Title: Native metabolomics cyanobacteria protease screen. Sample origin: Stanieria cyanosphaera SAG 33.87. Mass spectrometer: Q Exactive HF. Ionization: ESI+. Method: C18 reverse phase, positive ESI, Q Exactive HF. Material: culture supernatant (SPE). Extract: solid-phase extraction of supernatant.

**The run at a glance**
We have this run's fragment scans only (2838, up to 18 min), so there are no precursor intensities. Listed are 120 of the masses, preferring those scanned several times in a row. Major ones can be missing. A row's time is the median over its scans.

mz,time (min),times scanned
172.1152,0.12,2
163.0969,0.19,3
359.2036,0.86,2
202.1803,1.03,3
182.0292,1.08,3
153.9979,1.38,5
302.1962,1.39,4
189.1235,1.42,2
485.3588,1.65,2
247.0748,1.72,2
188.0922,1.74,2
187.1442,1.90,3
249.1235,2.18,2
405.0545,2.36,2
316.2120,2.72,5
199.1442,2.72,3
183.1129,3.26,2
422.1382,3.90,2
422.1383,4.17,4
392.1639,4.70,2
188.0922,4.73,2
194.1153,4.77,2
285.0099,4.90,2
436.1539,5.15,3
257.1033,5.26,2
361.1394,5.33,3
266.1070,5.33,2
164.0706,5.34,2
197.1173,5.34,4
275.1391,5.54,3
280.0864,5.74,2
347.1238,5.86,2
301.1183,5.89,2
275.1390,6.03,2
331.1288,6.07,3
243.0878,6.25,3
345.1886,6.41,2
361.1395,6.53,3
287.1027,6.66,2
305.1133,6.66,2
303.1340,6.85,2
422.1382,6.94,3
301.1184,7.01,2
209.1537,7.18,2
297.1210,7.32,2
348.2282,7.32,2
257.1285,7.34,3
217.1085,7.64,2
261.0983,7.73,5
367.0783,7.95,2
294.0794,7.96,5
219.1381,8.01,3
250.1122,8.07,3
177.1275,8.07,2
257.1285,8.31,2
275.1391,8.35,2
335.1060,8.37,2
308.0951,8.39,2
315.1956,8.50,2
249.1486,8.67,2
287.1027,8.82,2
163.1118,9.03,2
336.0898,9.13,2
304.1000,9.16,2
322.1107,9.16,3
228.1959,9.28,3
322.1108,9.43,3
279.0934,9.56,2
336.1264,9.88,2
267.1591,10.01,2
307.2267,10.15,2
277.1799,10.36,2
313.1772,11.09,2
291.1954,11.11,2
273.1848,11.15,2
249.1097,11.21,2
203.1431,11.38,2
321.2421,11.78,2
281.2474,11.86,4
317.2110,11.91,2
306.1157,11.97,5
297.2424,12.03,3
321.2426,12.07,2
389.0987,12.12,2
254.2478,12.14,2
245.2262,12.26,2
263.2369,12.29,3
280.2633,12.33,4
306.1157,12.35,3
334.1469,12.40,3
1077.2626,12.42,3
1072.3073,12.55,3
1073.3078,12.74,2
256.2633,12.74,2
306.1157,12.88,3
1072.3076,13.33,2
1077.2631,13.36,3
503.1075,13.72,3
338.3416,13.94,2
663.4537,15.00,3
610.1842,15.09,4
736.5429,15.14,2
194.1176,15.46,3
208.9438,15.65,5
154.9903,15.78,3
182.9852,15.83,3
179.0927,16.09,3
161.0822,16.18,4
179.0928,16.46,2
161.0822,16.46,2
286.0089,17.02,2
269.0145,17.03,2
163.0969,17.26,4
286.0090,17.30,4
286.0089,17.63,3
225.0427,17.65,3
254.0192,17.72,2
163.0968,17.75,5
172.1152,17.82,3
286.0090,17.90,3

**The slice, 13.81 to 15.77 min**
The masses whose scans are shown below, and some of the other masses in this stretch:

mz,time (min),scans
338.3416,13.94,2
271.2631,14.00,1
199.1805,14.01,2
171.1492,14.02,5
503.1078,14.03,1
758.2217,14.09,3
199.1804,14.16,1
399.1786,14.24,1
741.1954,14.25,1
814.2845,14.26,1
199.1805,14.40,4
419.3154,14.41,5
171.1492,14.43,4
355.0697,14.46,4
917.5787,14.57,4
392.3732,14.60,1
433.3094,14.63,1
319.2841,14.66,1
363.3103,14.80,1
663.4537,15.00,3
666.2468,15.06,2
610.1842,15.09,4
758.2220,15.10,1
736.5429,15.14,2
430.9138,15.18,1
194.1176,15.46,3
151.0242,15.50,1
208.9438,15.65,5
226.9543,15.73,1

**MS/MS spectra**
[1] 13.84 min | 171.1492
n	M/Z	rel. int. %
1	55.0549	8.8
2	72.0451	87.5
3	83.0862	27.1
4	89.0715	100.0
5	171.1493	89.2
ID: Likely formula C9H18N2O ([M+H]+, ion C9H19N2O+). (p = 0.91).
Assigned peaks:
- 55.0549 = C4H7+
- 72.0451 = C3H6NO+ loss of C6H13N
- 83.0862 = C6H11+ loss of C3H8N2O
- 89.0715 = C3H9N2O+ loss of C6H10
- 171.1493 = C9H19N2O+ precursor
Ranked candidates for C9H18N2O [M+H]+:
- 0.28 3-Cyclohexyl-1,1-dimethylurea, CN(C)C(=O)NC1CCCCC1
- 0.72 not listed

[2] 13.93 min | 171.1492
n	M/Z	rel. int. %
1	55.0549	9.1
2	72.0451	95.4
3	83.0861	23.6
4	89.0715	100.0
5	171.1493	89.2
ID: Likely formula C9H18N2O ([M+H]+, ion C9H19N2O+). (p = 0.91).
Assigned peaks:
- 55.0549 = C4H7+
- 72.0451 = C3H6NO+ loss of C6H13N
- 83.0861 = C6H11+ loss of C3H8N2O
- 89.0715 = C3H9N2O+ loss of C6H10
- 171.1493 = C9H19N2O+ precursor
Ranked candidates for C9H18N2O [M+H]+:
- 0.28 3-Cyclohexyl-1,1-dimethylurea, CN(C)C(=O)NC1CCCCC1
- 0.72 not listed

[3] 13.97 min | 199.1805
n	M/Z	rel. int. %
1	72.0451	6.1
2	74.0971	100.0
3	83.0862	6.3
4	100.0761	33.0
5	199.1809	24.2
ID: Likely formula C11H22N2O ([M+H]+, ion C11H23N2O+). (p = 0.96).
Assigned peaks:
- 72.0451 = C3H6NO+
- 74.0971 = C4H12N+
- 83.0862 = C6H11+
- 100.0761 = C5H10NO+ loss of C6H13N
- 199.1809 = C11H23N2O+ precursor
Ranked candidates for C11H22N2O [M+H]+:
- 0.20 3-cyclohexyl-1,1-diethylurea, CCN(CC)C(=O)NC1CCCCC1
- 0.80 not listed

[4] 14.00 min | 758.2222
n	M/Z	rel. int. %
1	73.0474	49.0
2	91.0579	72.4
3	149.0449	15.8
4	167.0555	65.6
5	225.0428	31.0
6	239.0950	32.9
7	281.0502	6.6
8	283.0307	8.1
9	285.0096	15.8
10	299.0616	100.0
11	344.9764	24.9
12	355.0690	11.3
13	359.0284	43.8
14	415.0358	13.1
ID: Reads as siloxane background ion. (p = 0.95)

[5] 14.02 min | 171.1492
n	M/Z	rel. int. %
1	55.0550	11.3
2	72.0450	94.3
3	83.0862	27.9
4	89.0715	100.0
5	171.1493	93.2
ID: Likely formula C9H18N2O ([M+H]+, ion C9H19N2O+). (p = 0.91).
Assigned peaks:
- 55.0550 = C4H7+
- 72.0450 = C3H6NO+ loss of C6H13N
- 83.0862 = C6H11+ loss of C3H8N2O
- 89.0715 = C3H9N2O+ loss of C6H10
- 171.1493 = C9H19N2O+ precursor
Ranked candidates for C9H18N2O [M+H]+:
- 0.28 3-Cyclohexyl-1,1-dimethylurea, CN(C)C(=O)NC1CCCCC1
- 0.72 not listed

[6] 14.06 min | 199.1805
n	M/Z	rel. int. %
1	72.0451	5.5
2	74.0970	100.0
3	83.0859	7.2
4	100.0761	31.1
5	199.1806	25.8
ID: Likely formula C11H22N2O ([M+H]+, ion C11H23N2O+). (p = 0.96). Likely class: Organic carbonic acids and derivatives.
Assigned peaks:
- 72.0451 = C3H6NO+
- 74.0970 = C4H12N+
- 83.0859 = C6H11+
- 100.0761 = C5H10NO+ loss of C6H13N
- 199.1806 = C11H23N2O+ precursor
Ranked candidates for C11H22N2O [M+H]+:
- 0.20 3-cyclohexyl-1,1-diethylurea, CCN(CC)C(=O)NC1CCCCC1
- 0.80 not listed

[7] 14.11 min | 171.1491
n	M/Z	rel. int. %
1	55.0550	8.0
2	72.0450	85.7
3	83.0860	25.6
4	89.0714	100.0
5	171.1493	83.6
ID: Likely formula C9H18N2O ([M+H]+, ion C9H19N2O+). (p = 0.91).
Assigned peaks:
- 55.0550 = C4H7+
- 72.0450 = C3H6NO+ loss of C6H13N
- 83.0860 = C6H11+ loss of C3H8N2O
- 89.0714 = C3H9N2O+ loss of C6H10
- 171.1493 = C9H19N2O+ precursor
Ranked candidates for C9H18N2O [M+H]+:
- 0.28 3-Cyclohexyl-1,1-dimethylurea, CN(C)C(=O)NC1CCCCC1
- 0.72 not listed

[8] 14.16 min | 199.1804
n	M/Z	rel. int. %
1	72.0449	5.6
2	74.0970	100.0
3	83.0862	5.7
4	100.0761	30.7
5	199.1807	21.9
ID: Likely formula C11H22N2O ([M+H]+, ion C11H23N2O+). (p = 0.96).
Assigned peaks:
- 72.0449 = C3H6NO+
- 74.0970 = C4H12N+
- 83.0862 = C6H11+
- 100.0761 = C5H10NO+ loss of C6H13N
- 199.1807 = C11H23N2O+ precursor
Ranked candidates for C11H22N2O [M+H]+:
- 0.20 3-cyclohexyl-1,1-diethylurea, CCN(CC)C(=O)NC1CCCCC1
- 0.80 not listed

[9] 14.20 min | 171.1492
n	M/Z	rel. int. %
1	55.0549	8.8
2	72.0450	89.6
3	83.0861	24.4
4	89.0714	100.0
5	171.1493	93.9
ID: Likely formula C9H18N2O ([M+H]+, ion C9H19N2O+). (p = 0.91).
Assigned peaks:
- 55.0549 = C4H7+
- 72.0450 = C3H6NO+ loss of C6H13N
- 83.0861 = C6H11+ loss of C3H8N2O
- 89.0714 = C3H9N2O+ loss of C6H10
- 171.1493 = C9H19N2O+ precursor
Ranked candidates for C9H18N2O [M+H]+:
- 0.28 3-Cyclohexyl-1,1-dimethylurea, CN(C)C(=O)NC1CCCCC1
- 0.72 not listed

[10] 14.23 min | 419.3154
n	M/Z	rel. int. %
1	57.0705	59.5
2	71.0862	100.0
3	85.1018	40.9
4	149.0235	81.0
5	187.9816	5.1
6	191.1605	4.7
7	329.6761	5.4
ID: Ion C26H43O4+; neutral C26H42O4, RDBE 6; structure open.
Assigned peaks:
- 57.0705 = C4H9+
- 71.0862 = C5H11+
- 85.1018 = C6H13+
- 149.0235 = C8H5O3+

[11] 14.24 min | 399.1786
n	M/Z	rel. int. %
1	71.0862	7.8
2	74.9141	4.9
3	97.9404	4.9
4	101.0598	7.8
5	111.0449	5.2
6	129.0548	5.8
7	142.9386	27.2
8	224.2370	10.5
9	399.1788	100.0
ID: Small ions: 129.0548 C6H9O3+, 111.0449 C6H7O2+, 101.0598 C5H9O2+, 71.0862 C5H11+. No confident formula. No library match.

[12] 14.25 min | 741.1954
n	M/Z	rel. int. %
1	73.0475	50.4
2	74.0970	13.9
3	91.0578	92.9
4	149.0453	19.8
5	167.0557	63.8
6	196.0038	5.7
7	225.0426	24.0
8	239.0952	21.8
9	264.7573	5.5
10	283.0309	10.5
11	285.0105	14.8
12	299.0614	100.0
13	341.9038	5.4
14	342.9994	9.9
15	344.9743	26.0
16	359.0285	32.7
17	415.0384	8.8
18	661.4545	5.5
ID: Reads as siloxane background ion. (p = 0.95)

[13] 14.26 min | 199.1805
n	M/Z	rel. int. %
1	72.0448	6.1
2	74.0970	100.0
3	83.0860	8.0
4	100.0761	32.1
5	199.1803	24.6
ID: Likely formula C11H22N2O ([M+H]+, ion C11H23N2O+). (p = 0.96).
Assigned peaks:
- 72.0448 = C3H6NO+
- 74.0970 = C4H12N+
- 83.0860 = C6H11+
- 100.0761 = C5H10NO+ loss of C6H13N
- 199.1803 = C11H23N2O+ precursor
Ranked candidates for C11H22N2O [M+H]+:
- 0.20 3-cyclohexyl-1,1-diethylurea, CCN(CC)C(=O)NC1CCCCC1
- 0.80 not listed

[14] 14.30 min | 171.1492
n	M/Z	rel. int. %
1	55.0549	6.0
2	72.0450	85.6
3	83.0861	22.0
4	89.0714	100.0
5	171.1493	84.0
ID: Likely formula C9H18N2O ([M+H]+, ion C9H19N2O+). (p = 0.91).
Assigned peaks:
- 55.0549 = C4H7+
- 72.0450 = C3H6NO+ loss of C6H13N
- 83.0861 = C6H11+ loss of C3H8N2O
- 89.0714 = C3H9N2O+ loss of C6H10
- 171.1493 = C9H19N2O+ precursor
Ranked candidates for C9H18N2O [M+H]+:
- 0.28 3-Cyclohexyl-1,1-dimethylurea, CN(C)C(=O)NC1CCCCC1
- 0.72 not listed

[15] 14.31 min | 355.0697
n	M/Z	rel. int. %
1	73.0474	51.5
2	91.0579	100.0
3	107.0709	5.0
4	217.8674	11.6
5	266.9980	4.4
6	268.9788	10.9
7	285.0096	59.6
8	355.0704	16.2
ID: Reads as siloxane background ion. (p = 0.95)

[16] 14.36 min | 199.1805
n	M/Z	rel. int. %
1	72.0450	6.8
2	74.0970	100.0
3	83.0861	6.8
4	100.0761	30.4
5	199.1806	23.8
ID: Likely formula C11H22N2O ([M+H]+, ion C11H23N2O+). (p = 0.96). Likely class: Organic carbonic acids and derivatives.
Assigned peaks:
- 72.0450 = C3H6NO+
- 74.0970 = C4H12N+
- 83.0861 = C6H11+
- 100.0761 = C5H10NO+ loss of C6H13N
- 199.1806 = C11H23N2O+ precursor
Ranked candidates for C11H22N2O [M+H]+:
- 0.20 3-cyclohexyl-1,1-diethylurea, CCN(CC)C(=O)NC1CCCCC1
- 0.80 not listed

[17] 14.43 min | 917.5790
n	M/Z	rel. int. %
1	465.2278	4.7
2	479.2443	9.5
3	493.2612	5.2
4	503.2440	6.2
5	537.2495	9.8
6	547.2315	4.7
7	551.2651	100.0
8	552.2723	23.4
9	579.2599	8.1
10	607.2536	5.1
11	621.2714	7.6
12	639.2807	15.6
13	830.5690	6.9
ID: Best ion formula, uncertain: C56H77N4O7+. (p = 0.68).
Assigned peaks:
- 465.2278 = C28H33O6+
- 537.2495 = C32H33N4O4+
- 551.2651 = C33H35N4O4+
- 552.2723 = C30H38N3O7+
- 579.2599 = C34H35N4O5+
- 621.2714 = C36H37N4O6+
Ranked candidates for C56H76N4O7 [M+H]+:
- 0.17 C=Cc1c(C)c2cc3nc(c4c5nc(cc6[nH]c(cc1[nH]2)c(C)c6CC)C(C)=C5C(=O)OC4(OC)C(=O)OC)C(CCC(=O)OCC=C(C)CCCC(C)CCCC(C)CCCC(C)C)C3C
- 0.06 C=Cc1c2[nH]c(c1C)C=C1N=C(C(=C(O)C(=O)OC)C3=NC(=CC4=NC(=C2)C(C)=C4CC)C(C)=C3C(=O)OC)C(CCC(=O)OCC=C(C)CCCC(C)CCCC(C)CCCC(C)C)C1C
- 0.77 not listed

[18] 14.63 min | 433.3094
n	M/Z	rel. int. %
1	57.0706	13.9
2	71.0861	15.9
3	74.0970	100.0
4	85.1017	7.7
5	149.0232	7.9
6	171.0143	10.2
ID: Small ions: 85.1017 C6H13+, 74.0970 C4H12N+, 71.0861 C5H11+. Candidate ion formulas, none certain: C22H45N2O4S+, score 0.15. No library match.

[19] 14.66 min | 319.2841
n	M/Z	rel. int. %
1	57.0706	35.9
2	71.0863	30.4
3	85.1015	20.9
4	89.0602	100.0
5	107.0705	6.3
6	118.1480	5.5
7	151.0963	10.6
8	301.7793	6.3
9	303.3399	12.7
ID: Likely formula C18H38O4 ([M+H]+, ion C18H39O4+). (p = 0.97).
Assigned peaks:
- 57.0706 = C4H9+
- 71.0863 = C5H11+
- 85.1015 = C6H13+
- 107.0705 = C4H11O3+
- 151.0963 = C6H15O4+

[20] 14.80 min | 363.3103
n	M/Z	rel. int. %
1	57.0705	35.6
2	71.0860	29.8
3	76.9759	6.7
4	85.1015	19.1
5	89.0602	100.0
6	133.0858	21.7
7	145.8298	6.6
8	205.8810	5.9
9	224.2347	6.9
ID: [M+H]+ of C20H42O5: 3,6,9,12-Tetraoxatetracosan-1-ol, CCCCCCCCCCCCOCCOCCOCCOCCO, or an isomer much like it. (p = 0.94).
Assigned peaks:
- 57.0705 = C4H9+
- 71.0860 = C5H11+
- 85.1015 = C6H13+
Ranked candidates for C20H42O5 [M+H]+:
- 0.45 3,6,9,12-Tetraoxatetracosan-1-ol, CCCCCCCCCCCCOCCOCCOCCOCCO
- 0.55 not listed

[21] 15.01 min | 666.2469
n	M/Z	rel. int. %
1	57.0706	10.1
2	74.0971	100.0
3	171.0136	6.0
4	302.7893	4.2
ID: Small ions: 74.0971 C4H12N+. Candidate ion formulas, none certain: C24H44NO20+, score 0.12. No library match.

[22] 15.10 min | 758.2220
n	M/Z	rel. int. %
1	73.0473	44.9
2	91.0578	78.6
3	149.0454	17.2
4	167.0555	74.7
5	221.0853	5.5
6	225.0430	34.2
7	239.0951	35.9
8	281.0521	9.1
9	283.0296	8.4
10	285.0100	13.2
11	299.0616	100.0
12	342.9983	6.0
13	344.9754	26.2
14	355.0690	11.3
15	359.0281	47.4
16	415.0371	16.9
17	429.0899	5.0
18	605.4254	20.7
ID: Reads as siloxane background ion. (p = 0.95)

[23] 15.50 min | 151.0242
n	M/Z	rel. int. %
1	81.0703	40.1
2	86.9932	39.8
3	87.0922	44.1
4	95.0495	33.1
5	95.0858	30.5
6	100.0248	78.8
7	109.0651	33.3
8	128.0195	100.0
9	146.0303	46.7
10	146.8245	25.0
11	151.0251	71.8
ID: No confident formula. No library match.

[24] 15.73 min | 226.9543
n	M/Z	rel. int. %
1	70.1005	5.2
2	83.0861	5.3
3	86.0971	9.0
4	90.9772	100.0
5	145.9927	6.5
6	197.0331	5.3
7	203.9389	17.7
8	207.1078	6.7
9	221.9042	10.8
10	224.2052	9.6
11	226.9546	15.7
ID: No confident formula. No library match.

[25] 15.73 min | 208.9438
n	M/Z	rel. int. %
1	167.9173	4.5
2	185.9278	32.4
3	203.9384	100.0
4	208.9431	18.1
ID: Reads as inorganic or metal-containing ion. (p = 0.80)

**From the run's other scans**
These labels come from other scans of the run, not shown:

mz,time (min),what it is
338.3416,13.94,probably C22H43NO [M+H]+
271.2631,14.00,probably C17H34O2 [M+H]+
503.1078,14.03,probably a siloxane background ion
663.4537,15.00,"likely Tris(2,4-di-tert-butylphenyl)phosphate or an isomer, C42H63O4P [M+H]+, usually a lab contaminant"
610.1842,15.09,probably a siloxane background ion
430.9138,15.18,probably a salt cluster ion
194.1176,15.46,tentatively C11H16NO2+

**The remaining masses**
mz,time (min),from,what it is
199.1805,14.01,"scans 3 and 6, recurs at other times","probably C11H22N2O [M+H]+ (perhaps background, or a peak's tail)"
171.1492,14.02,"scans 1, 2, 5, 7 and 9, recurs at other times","probably C9H18N2O [M+H]+ (perhaps background, or a peak's tail)"
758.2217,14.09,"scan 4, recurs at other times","probably a siloxane background ion (perhaps background, or a peak's tail)"
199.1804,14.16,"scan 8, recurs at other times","probably C11H22N2O [M+H]+ (perhaps background, or a peak's tail)"
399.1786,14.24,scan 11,unassigned
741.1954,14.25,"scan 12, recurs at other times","probably a siloxane background ion (perhaps background, or a peak's tail)"
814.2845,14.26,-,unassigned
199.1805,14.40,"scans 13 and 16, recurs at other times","probably C11H22N2O [M+H]+ (perhaps background, or a peak's tail)"
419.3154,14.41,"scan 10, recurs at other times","C26H43O4+ (perhaps background, or a peak's tail)"
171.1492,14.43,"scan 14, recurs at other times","probably C9H18N2O [M+H]+ (perhaps background, or a peak's tail)"
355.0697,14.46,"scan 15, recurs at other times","probably a siloxane background ion (perhaps background, or a peak's tail)"
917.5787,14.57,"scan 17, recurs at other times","tentatively C56H77N4O7+ (perhaps background, or a peak's tail)"
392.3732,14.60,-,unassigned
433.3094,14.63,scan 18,unassigned
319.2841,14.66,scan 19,probably C18H38O4 [M+H]+
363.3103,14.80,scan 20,"3,6,9,12-Tetraoxatetracosan-1-ol or an isomer, C20H42O5 [M+H]+, usually a lab contaminant"
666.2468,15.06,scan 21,unassigned
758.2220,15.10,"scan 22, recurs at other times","probably a siloxane background ion (perhaps background, or a peak's tail)"
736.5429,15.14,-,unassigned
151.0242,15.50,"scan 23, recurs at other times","unassigned (perhaps background, or a peak's tail)"
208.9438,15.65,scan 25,probably an inorganic or metal-containing ion
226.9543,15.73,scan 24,unassigned